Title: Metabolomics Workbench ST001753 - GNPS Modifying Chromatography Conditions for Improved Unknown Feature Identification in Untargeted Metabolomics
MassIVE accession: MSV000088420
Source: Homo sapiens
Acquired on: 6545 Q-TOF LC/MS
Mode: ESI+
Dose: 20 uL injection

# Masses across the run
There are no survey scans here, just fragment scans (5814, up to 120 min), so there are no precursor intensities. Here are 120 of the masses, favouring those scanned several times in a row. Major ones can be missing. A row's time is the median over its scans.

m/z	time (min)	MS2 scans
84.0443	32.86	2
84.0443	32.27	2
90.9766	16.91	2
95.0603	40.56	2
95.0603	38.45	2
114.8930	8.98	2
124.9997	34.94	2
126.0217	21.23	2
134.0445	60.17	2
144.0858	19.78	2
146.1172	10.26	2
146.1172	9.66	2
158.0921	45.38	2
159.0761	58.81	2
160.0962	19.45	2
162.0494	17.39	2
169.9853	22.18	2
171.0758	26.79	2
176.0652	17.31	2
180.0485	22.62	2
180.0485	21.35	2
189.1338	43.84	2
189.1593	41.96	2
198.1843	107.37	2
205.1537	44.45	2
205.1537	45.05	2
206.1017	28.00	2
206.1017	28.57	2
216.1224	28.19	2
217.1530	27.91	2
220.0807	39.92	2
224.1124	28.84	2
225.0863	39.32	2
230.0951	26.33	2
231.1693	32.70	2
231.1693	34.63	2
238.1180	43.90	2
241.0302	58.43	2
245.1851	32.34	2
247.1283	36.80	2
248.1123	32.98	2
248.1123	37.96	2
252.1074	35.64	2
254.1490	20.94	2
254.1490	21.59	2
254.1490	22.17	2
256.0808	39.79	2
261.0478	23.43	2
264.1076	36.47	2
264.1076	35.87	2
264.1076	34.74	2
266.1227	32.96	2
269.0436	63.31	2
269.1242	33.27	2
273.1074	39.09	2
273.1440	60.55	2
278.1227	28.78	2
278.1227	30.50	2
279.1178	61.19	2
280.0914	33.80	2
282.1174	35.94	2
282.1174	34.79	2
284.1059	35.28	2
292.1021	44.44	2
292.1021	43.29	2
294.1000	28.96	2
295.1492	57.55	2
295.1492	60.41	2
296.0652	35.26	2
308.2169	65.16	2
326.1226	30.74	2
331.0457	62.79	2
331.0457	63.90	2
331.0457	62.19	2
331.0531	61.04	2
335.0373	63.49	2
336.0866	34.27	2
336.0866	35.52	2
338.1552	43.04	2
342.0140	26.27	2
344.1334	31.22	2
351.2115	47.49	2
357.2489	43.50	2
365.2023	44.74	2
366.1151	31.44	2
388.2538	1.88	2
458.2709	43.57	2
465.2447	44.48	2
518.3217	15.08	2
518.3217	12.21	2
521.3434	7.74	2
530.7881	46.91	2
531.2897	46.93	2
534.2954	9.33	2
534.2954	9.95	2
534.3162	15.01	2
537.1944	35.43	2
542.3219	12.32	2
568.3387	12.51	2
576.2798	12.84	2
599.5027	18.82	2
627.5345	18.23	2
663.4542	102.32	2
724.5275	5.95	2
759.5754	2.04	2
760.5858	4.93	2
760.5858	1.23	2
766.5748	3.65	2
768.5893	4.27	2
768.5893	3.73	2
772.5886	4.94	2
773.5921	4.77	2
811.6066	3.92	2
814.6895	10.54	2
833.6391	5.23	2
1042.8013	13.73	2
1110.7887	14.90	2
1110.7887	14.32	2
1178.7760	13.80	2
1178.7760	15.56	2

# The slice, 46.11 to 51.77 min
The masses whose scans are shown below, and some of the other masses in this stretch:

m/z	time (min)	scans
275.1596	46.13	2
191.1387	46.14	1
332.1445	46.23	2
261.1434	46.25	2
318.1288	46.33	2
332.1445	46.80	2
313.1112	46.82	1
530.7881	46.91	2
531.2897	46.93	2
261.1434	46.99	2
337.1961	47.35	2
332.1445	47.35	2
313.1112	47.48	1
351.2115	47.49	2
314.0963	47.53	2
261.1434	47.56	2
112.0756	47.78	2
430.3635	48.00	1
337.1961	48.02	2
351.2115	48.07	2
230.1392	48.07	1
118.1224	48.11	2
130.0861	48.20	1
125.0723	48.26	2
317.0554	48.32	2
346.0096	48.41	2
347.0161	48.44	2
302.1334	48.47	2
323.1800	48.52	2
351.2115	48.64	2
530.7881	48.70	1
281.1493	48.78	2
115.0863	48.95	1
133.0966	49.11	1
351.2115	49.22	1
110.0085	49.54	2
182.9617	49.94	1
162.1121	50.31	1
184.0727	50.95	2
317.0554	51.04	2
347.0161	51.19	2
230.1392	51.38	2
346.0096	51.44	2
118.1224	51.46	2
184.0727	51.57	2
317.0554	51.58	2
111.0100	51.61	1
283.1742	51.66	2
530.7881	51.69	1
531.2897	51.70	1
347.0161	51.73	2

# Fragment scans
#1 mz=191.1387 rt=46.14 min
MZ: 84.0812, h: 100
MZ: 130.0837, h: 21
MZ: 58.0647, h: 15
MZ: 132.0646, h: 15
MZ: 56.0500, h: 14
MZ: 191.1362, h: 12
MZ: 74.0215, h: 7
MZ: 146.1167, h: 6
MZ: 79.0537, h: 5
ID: C8H19N2O3+; most likely C8H18N2O3 as [M+H]+. No structure assigned. Likely class: Carboxylic acids and derivatives.
Chance of each structure for C8H18N2O3 [M+H]+: 2-amino-6-(2-hydroxyethylamino)hexanoic acid, NC(CCCCNCCO)C(=O)O: 0.22 | C[N+](C)([O-])CCCCC(N)C(=O)O (in silico): 0.03 | other: 0.75
Annotated peaks: 146.1167 = C7H16NO2+ (loss of CH3NO) | 132.0646 = C5H10NO3+ (loss of C3H9N) | 84.0812 = C5H10N+ | 79.0537 = C6H7+ | 58.0647 = C3H8N+ | 56.0500 = C3H6N+

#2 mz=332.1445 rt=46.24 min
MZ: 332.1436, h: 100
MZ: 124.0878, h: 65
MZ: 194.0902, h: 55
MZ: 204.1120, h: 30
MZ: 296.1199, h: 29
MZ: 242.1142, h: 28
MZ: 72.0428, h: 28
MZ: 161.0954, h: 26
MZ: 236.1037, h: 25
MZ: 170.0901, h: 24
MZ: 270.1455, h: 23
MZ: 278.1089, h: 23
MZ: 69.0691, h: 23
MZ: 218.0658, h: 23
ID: Ion formula probably C13H22N3O7+.
Annotated peaks: 332.1436 = C13H22N3O7+ (precursor) | 270.1455 = C12H20N3O4+ (loss of CH2O3) | 242.1142 = C10H16N3O4+ (loss of C3H6O3) | 236.1037 = C11H14N3O3+ | 218.0658 = C8H12NO6+ | 204.1120 = C11H14N3O+ | 161.0954 = C11H13O+ | 69.0691 = C5H9+

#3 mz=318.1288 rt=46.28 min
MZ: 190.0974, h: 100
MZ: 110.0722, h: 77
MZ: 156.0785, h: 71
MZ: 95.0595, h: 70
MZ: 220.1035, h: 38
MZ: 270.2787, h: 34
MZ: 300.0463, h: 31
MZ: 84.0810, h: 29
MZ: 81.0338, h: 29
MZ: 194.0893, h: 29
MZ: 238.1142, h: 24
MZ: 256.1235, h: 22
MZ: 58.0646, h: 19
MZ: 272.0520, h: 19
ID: Ion formula probably C12H20N3O7+. Likely class: Carboxylic acids and derivatives.
Chance of each structure for C12H19N3O7 [M+H]+: <small>D</small>-Fructose-<small>L</small>-histidine, O=C(O)C(Cc1cnc[nH]1)NCC(=O)C(O)C(O)C(O)CO: 0.14 | other: 0.86
Annotated peaks: 190.0974 = C10H12N3O+ | 95.0595 = C5H7N2+ | 84.0810 = C5H10N+ | 81.0338 = C5H5O+ | 58.0646 = C3H8N+

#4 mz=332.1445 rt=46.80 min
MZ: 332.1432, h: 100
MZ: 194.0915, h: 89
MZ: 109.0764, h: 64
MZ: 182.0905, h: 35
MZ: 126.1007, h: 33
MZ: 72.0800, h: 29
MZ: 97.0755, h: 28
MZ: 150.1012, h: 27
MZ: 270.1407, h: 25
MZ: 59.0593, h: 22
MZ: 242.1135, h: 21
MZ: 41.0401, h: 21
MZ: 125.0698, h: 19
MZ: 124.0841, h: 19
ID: C13H22N3O7+; most likely C13H21N3O7 as [M+H]+. No structure assigned. A better scan would help confirm this.
Annotated peaks: 332.1432 = C13H22N3O7+ (precursor) | 242.1135 = C10H16N3O4+ (loss of C3H6O3) | 194.0915 = C9H12N3O2+ | 125.0698 = C6H9N2O+ | 109.0764 = C6H9N2+ | 97.0755 = C5H9N2+ | 72.0800 = C4H10N+ | 59.0593 = C2H7N2+

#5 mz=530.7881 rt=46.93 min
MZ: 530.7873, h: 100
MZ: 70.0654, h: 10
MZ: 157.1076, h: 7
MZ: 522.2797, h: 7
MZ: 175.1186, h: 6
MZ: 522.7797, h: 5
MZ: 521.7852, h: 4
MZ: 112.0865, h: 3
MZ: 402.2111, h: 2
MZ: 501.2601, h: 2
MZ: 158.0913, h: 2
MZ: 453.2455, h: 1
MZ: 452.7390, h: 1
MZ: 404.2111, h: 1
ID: Small ions: 157.1076 C6H13N4O+, 112.0865 C5H10N3+, 70.0654 C4H8N+. Often a marker: 70.0654 (proline immonium); isomers are possible. Formula: undetermined. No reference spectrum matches.

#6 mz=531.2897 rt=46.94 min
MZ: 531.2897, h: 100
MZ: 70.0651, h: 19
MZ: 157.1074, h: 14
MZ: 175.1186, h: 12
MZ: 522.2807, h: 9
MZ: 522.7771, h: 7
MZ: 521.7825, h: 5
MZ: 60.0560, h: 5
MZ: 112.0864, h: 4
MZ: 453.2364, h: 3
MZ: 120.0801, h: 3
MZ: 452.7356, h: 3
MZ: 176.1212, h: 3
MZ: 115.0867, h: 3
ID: Small ions: 157.1074 C6H13N4O+, 120.0801 C8H10N+, 115.0867 C5H11N2O+, 112.0864 C5H10N3+, 70.0651 C4H8N+. Often a marker: 120.0801 (phenylalanine immonium), 70.0651 (proline immonium); isomers are possible. Formula: undetermined. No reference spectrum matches.

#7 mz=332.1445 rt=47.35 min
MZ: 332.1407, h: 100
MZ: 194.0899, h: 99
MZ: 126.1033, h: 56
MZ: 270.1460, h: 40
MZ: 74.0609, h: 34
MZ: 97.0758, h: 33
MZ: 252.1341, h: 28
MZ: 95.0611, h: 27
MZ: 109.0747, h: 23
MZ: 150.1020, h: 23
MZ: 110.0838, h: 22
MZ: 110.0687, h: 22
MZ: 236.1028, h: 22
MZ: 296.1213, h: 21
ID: Tentative formulas, best first: C13H22N3O7+ 0.86. Top candidate: [M+H]+ of C13H21N3O7. If C13H22N3O7+: peaks explained: 270.1460 C12H20N3O4+, 252.1341 C12H18N3O3+, 236.1028 C11H14N3O3+, 150.1020 C8H12N3+, 126.1033 C6H12N3+, 97.0758 C5H9N2+, 95.0611 C5H7N2+, 74.0609 C3H8NO+. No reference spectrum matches.

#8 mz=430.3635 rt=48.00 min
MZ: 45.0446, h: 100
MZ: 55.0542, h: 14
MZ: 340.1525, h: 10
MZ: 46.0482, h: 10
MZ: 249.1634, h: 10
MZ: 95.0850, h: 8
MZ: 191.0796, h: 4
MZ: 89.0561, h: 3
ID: Small ions: 95.0850 C7H11+, 55.0542 C4H7+. Tentative formulas, best first: C23H48N3O4+ 0.19. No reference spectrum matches.

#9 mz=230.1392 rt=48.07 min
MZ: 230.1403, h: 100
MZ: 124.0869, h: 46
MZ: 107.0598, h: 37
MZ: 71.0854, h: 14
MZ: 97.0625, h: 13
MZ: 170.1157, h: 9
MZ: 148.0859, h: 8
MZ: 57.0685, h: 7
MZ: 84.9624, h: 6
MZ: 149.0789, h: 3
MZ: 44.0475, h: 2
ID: Ion formula C12H16N5+; adduct and structure open. Likely class: Diazines. A better scan would help confirm this.
Annotated peaks: 230.1403 = C12H16N5+ (precursor) | 148.0859 = C8H10N3+ (loss of C4H6N2) | 124.0869 = C6H10N3+ | 107.0598 = C6H7N2+ | 71.0854 = C5H11+

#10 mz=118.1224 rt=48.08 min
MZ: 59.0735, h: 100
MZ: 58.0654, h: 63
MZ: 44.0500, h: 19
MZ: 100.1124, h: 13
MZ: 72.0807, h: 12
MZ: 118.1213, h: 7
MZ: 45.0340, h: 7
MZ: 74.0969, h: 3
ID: [M+H]+ of C6H15NO, probably N,N-Diethylethanolamine, CCN(CC)CCO.
Chance of each structure for C6H15NO [M+H]+: N,N-Diethylethanolamine, CCN(CC)CCO: 0.80 | other: 0.20
Annotated peaks: 118.1213 = C6H16NO+ (precursor) | 100.1124 = C6H14N+ (loss of H2O) | 72.0807 = C4H10N+ (loss of C2H6O) | 58.0654 = C3H8N+ (loss of C3H8O) | 45.0340 = C2H5O+ (loss of C4H11N) | 44.0500 = C2H6N+ (loss of C4H10O)

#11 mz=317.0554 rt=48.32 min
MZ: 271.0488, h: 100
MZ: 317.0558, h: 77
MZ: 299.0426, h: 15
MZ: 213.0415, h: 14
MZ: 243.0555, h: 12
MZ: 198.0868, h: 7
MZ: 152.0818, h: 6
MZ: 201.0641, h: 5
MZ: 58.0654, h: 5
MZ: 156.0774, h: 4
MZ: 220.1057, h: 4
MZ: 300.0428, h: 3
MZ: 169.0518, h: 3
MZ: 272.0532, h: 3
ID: Losses from the precursor: CH2O2 to 271.0488, C2H2O3 to 243.0555. Tentative formulas, best first: C10H13N4O6S+ 0.16. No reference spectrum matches.

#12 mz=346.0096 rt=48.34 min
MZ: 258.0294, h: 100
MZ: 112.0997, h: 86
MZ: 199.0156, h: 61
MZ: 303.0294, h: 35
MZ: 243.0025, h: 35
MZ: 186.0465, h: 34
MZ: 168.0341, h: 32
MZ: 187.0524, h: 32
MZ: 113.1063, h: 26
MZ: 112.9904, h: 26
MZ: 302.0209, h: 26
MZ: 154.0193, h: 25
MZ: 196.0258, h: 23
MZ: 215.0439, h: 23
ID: Losses from the precursor: CO2 to 302.0209. Small ions: 113.1063 C6H13N2+. Formula: undetermined. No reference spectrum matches.

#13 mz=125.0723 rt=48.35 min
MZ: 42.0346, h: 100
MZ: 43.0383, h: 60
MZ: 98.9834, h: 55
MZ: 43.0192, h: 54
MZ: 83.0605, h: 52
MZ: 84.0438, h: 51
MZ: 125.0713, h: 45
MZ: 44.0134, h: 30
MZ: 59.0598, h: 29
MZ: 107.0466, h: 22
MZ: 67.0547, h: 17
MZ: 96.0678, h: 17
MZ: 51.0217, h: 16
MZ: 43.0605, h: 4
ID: Small ions: 84.0438 C4H6NO+, 83.0605 C4H7N2+, 67.0547 C5H7+, 59.0598 C2H7N2+, 42.0346 C2H4N+. Often a marker: 84.0438 (glutamate or glutamine fragment); isomers are possible. Formula: undetermined. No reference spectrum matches.

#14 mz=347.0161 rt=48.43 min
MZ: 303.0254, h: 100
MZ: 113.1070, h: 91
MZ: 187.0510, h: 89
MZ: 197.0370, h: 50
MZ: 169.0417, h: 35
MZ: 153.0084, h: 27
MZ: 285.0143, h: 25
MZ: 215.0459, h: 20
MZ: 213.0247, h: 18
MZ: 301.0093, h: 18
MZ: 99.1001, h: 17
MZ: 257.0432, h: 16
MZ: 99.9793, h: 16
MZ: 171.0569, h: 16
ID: Losses from the precursor: CO2 to 303.0254, CH2O2 to 301.0093. Small ions: 113.1070 C6H13N2+. Formula: undetermined. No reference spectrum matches.

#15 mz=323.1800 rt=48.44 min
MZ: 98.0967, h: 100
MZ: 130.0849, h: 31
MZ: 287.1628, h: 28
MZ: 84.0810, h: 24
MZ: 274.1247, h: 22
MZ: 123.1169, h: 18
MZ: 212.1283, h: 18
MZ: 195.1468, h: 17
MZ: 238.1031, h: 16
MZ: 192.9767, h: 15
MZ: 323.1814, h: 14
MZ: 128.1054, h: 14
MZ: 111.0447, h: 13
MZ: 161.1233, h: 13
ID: Small ions: 123.1169 C9H15+, 111.0447 C6H7O2+, 98.0967 C6H12N+, 84.0810 C5H10N+. Often a marker: 84.0810 (lysine or pipecolate immonium); isomers are possible. Formula: undetermined. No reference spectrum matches.

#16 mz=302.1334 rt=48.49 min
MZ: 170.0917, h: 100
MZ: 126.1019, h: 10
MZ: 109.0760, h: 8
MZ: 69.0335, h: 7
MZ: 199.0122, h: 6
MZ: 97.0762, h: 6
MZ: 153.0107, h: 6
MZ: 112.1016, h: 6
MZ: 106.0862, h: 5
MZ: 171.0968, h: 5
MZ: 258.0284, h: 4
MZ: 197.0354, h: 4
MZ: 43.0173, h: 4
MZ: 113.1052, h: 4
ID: Ion formula probably C12H20N3O6+.
Annotated peaks: 170.0917 = C7H12N3O2+ | 126.1019 = C6H12N3+ | 109.0760 = C6H9N2+ | 106.0862 = C4H12NO2+ | 97.0762 = C5H9N2+ | 69.0335 = C4H5O+

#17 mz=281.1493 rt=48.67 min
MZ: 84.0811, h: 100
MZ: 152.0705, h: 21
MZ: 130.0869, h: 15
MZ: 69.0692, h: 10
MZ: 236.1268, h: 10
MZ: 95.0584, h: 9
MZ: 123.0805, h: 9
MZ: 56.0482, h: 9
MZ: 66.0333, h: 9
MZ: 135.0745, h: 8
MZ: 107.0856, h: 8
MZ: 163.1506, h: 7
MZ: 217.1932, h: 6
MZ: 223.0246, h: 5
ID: Ion formula probably C14H21N2O4+. Likely class: Carboxylic acids and derivatives.
Annotated peaks: 236.1268 = C13H18NO3+ (loss of CH3NO) | 152.0705 = C8H10NO2+ | 130.0869 = C6H12NO2+ | 123.0805 = C8H11O+ | 107.0856 = C8H11+ | 84.0811 = C5H10N+ | 69.0692 = C5H9+ | 66.0333 = C4H4N+

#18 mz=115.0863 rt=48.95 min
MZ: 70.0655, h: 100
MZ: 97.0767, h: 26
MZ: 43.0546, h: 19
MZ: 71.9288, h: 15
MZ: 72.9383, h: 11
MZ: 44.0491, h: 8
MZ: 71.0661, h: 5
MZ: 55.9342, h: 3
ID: Ion formula C5H11N2O+; adduct and structure open. Likely class: Carboxylic acids and derivatives.
Chance of each structure: 3-aminopiperidin-2-one, NC1CCCNC1=O as [M+H]+: 0.14 | Ornithine, NCCCC(N)C(=O)O as [M+H-H2O]+: 0.14 | prolinamide, NC(=O)C1CCCN1 as [M+H]+: 0.04 | other: 0.68
Annotated peaks: 97.0767 = C5H9N2+ (loss of H2O) | 70.0655 = C4H8N+ (loss of CH3NO) | 44.0491 = C2H6N+ (loss of C3H5NO) | 43.0546 = C3H7+ (loss of C2H4N2O)

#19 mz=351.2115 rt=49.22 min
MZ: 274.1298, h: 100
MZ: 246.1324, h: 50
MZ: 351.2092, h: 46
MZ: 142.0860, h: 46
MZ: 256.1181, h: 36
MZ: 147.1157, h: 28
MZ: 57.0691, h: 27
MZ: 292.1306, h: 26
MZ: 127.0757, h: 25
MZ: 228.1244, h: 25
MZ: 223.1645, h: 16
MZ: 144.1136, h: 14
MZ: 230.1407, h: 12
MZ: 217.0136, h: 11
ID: Small ions: 127.0757 C7H11O2+, 57.0691 C4H9+. Tentative formulas, best first: C15H31N2O7+ 0.14. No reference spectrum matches.

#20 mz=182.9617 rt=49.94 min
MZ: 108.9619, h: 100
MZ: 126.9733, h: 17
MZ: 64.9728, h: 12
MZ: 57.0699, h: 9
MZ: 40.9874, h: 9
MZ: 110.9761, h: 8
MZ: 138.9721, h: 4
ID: Reads as inorganic or metal-containing ion.

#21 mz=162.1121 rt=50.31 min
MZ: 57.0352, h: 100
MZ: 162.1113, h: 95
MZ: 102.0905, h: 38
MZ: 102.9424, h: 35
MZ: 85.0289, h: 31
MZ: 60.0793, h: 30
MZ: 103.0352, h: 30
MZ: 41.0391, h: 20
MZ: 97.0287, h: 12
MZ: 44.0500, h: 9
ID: Ion formula C7H16NO3+; adduct and structure open.

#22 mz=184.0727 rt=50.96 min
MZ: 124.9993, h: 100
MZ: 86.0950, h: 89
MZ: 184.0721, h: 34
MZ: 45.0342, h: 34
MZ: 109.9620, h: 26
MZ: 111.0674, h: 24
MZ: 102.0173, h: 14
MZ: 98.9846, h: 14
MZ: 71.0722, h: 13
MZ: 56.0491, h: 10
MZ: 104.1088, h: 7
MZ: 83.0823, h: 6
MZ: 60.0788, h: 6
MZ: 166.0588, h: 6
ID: Ion formula C5H15NO4P+; adduct and structure open. A better scan would help confirm this.
Annotated peaks: 184.0721 = C5H15NO4P+ (precursor) | 124.9993 = C2H6O4P+ (loss of C3H9N) | 98.9846 = H4O4P+ (loss of C5H11N) | 56.0491 = C3H6N+ | 45.0342 = C2H5O+

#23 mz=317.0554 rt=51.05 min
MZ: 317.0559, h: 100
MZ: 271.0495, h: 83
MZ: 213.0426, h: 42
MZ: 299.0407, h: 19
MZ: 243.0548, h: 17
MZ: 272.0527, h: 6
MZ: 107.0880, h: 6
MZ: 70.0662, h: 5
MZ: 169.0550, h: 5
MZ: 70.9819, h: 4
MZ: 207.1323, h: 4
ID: Losses from the precursor: CH2O2 to 271.0495, C2H2O3 to 243.0548. Tentative formulas, best first: C10H13N4O6S+ 0.24. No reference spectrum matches.

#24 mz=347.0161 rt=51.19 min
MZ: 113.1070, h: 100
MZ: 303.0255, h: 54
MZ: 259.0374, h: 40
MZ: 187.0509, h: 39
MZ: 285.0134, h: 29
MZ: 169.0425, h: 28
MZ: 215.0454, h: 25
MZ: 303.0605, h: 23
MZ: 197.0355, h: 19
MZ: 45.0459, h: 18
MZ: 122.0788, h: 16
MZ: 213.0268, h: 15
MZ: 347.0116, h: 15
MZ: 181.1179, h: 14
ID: Losses from the precursor: CO2 to 303.0255. Small ions: 113.1070 C6H13N2+. Formula: undetermined. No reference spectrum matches.

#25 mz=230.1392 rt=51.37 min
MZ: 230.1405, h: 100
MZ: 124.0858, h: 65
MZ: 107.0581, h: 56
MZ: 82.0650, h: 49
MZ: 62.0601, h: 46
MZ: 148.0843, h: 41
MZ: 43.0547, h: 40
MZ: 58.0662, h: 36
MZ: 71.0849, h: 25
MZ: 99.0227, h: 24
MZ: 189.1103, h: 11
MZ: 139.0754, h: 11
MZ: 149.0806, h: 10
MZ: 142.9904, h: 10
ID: Ion formula C12H16N5+; adduct and structure open. A better scan would help confirm this.

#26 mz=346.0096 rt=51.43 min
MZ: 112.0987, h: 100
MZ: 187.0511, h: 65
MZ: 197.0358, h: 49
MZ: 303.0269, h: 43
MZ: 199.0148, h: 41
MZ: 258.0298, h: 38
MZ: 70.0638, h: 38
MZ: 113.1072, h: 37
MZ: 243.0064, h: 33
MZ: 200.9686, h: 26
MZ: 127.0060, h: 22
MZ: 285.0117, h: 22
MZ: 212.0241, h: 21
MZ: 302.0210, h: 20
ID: Losses from the precursor: CO2 to 302.0210. Small ions: 113.1072 C6H13N2+. Formula: undetermined. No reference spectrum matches.

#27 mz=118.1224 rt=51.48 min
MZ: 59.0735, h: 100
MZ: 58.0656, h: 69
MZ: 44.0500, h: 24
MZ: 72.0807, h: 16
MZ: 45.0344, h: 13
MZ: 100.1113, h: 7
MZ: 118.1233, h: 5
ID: [M+H]+ of C6H15NO, probably N,N-Diethylethanolamine, CCN(CC)CCO. Likely class: Organonitrogen compounds.
Chance of each structure for C6H15NO [M+H]+: N,N-Diethylethanolamine, CCN(CC)CCO: 0.80 | other: 0.20
Annotated peaks: 118.1233 = C6H16NO+ (precursor) | 100.1113 = C6H14N+ (loss of H2O) | 72.0807 = C4H10N+ (loss of C2H6O) | 58.0656 = C3H8N+ (loss of C3H8O) | 45.0344 = C2H5O+ (loss of C4H11N) | 44.0500 = C2H6N+ (loss of C4H10O)

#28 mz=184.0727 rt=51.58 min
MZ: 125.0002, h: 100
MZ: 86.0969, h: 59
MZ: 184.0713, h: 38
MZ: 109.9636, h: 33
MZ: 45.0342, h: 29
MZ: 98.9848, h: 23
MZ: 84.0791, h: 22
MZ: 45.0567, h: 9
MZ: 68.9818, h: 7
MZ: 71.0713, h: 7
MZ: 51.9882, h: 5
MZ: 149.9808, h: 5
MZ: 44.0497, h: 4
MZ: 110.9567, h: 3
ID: [M]+ of C5H15NO4P; a weak lead is Phosphocholine, C[N+](C)(C)CCOP(=O)([O-])O or something close to it.
Chance of each structure for C5H14NO4P [M]+: Phosphocholine, C[N+](C)(C)CCOP(=O)([O-])O: 0.45 | other: 0.55
Annotated peaks: 184.0713 = C5H15NO4P+ (precursor) | 125.0002 = C2H6O4P+ (loss of C3H9N) | 98.9848 = H4O4P+ (loss of C5H11N) | 86.0969 = C5H12N+ (loss of H3PO4) | 45.0342 = C2H5O+

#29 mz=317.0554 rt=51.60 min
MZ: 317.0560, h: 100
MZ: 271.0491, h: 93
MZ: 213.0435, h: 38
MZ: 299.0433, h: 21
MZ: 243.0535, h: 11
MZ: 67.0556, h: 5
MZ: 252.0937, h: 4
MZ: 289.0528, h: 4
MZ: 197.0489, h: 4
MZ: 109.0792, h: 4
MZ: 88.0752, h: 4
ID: Losses from the precursor: CH2O2 to 271.0491. Tentative formulas, best first: C10H13N4O6S+ 0.21. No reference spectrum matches.

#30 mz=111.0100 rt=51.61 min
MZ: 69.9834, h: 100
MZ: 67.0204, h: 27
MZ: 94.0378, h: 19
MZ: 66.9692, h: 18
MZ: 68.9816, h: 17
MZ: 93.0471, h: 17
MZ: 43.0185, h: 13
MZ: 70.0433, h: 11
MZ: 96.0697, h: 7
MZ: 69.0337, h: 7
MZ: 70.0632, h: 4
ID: Losses from the precursor: CO2 to 67.0204. Formula: undetermined. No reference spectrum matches.

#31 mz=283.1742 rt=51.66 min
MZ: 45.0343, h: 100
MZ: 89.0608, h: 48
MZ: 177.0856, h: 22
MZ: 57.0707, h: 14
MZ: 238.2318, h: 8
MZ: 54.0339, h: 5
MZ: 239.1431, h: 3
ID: Tentatively Hexaethylene glycol, OCCOCCOCCOCCOCCOCCO (C12H26O7, [M+H]+). This spectrum alone may not be enough to confirm it.
Chance of each structure for C12H26O7 [M+H]+: Hexaethylene glycol, OCCOCCOCCOCCOCCOCCO: 0.54 | other: 0.46
Annotated peaks: 57.0707 = C4H9+ | 45.0343 = C2H5O+

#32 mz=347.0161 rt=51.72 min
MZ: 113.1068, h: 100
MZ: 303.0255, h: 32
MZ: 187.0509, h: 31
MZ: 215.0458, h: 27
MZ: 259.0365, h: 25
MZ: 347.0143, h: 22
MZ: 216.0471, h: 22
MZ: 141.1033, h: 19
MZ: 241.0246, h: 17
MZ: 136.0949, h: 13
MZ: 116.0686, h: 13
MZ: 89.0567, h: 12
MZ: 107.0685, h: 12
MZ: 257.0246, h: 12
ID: Losses from the precursor: CO2 to 303.0255. Small ions: 113.1068 C6H13N2+. Formula: undetermined. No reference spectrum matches.

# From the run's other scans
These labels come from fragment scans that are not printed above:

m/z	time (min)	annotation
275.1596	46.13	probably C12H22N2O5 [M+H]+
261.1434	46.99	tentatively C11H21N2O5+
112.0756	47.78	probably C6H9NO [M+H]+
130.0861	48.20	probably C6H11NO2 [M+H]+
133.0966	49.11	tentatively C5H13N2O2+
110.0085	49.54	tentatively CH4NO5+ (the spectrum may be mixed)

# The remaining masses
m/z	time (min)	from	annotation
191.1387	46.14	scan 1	probably C8H18N2O3 [M+H]+
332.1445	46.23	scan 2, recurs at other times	tentatively C13H22N3O7+ (perhaps background, or a peak's tail)
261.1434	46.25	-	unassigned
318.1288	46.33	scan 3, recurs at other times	tentatively C12H20N3O7+ (perhaps background, or a peak's tail)
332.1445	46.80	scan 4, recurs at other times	probably C13H21N3O7 [M+H]+ (perhaps background, or a peak's tail)
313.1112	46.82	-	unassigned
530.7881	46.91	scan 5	unassigned
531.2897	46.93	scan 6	unassigned
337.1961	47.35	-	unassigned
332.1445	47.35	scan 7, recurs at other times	unassigned (perhaps background, or a peak's tail)
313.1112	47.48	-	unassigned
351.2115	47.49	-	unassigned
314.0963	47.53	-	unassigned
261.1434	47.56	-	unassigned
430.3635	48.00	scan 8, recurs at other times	unassigned (perhaps background, or a peak's tail)
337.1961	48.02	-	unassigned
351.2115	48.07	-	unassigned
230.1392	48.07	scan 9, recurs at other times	probably C12H16N5+ (perhaps background, or a peak's tail)
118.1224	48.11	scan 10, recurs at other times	likely N,N-Diethylethanolamine, C6H15NO [M+H]+, usually a lab contaminant (perhaps background, or a peak's tail)
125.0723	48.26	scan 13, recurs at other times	unassigned (perhaps background, or a peak's tail)
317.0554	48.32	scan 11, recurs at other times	unassigned (perhaps background, or a peak's tail)
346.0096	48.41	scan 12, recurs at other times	unassigned (perhaps background, or a peak's tail)
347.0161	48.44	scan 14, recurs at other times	unassigned (perhaps background, or a peak's tail)
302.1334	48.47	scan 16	tentatively C12H20N3O6+
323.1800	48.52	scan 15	unassigned
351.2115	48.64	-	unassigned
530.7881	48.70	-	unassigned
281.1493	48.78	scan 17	tentatively C14H21N2O4+
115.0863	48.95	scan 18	C5H11N2O+
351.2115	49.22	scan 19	unassigned
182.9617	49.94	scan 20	probably an inorganic or metal-containing ion
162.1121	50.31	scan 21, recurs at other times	probably C7H16NO3+ (perhaps background, or a peak's tail)
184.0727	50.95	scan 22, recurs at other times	probably C5H15NO4P+ (perhaps background, or a peak's tail)
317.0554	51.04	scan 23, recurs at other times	unassigned (perhaps background, or a peak's tail)
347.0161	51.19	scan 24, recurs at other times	unassigned (perhaps background, or a peak's tail)
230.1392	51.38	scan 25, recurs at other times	probably C12H16N5+ (perhaps background, or a peak's tail)
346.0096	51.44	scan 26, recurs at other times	unassigned (perhaps background, or a peak's tail)
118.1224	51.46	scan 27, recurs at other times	likely N,N-Diethylethanolamine, C6H15NO [M+H]+, usually a lab contaminant (perhaps background, or a peak's tail)
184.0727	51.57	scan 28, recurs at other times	tentatively Phosphocholine or an isomer, C5H15NO4P [M]+ (perhaps background, or a peak's tail)
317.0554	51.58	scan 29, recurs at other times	unassigned (perhaps background, or a peak's tail)
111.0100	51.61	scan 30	unassigned
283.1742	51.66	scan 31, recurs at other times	tentatively Hexaethylene glycol, C12H26O7 [M+H]+, usually a lab contaminant (perhaps background, or a peak's tail)
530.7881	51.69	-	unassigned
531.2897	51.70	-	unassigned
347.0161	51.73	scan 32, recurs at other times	unassigned (perhaps background, or a peak's tail)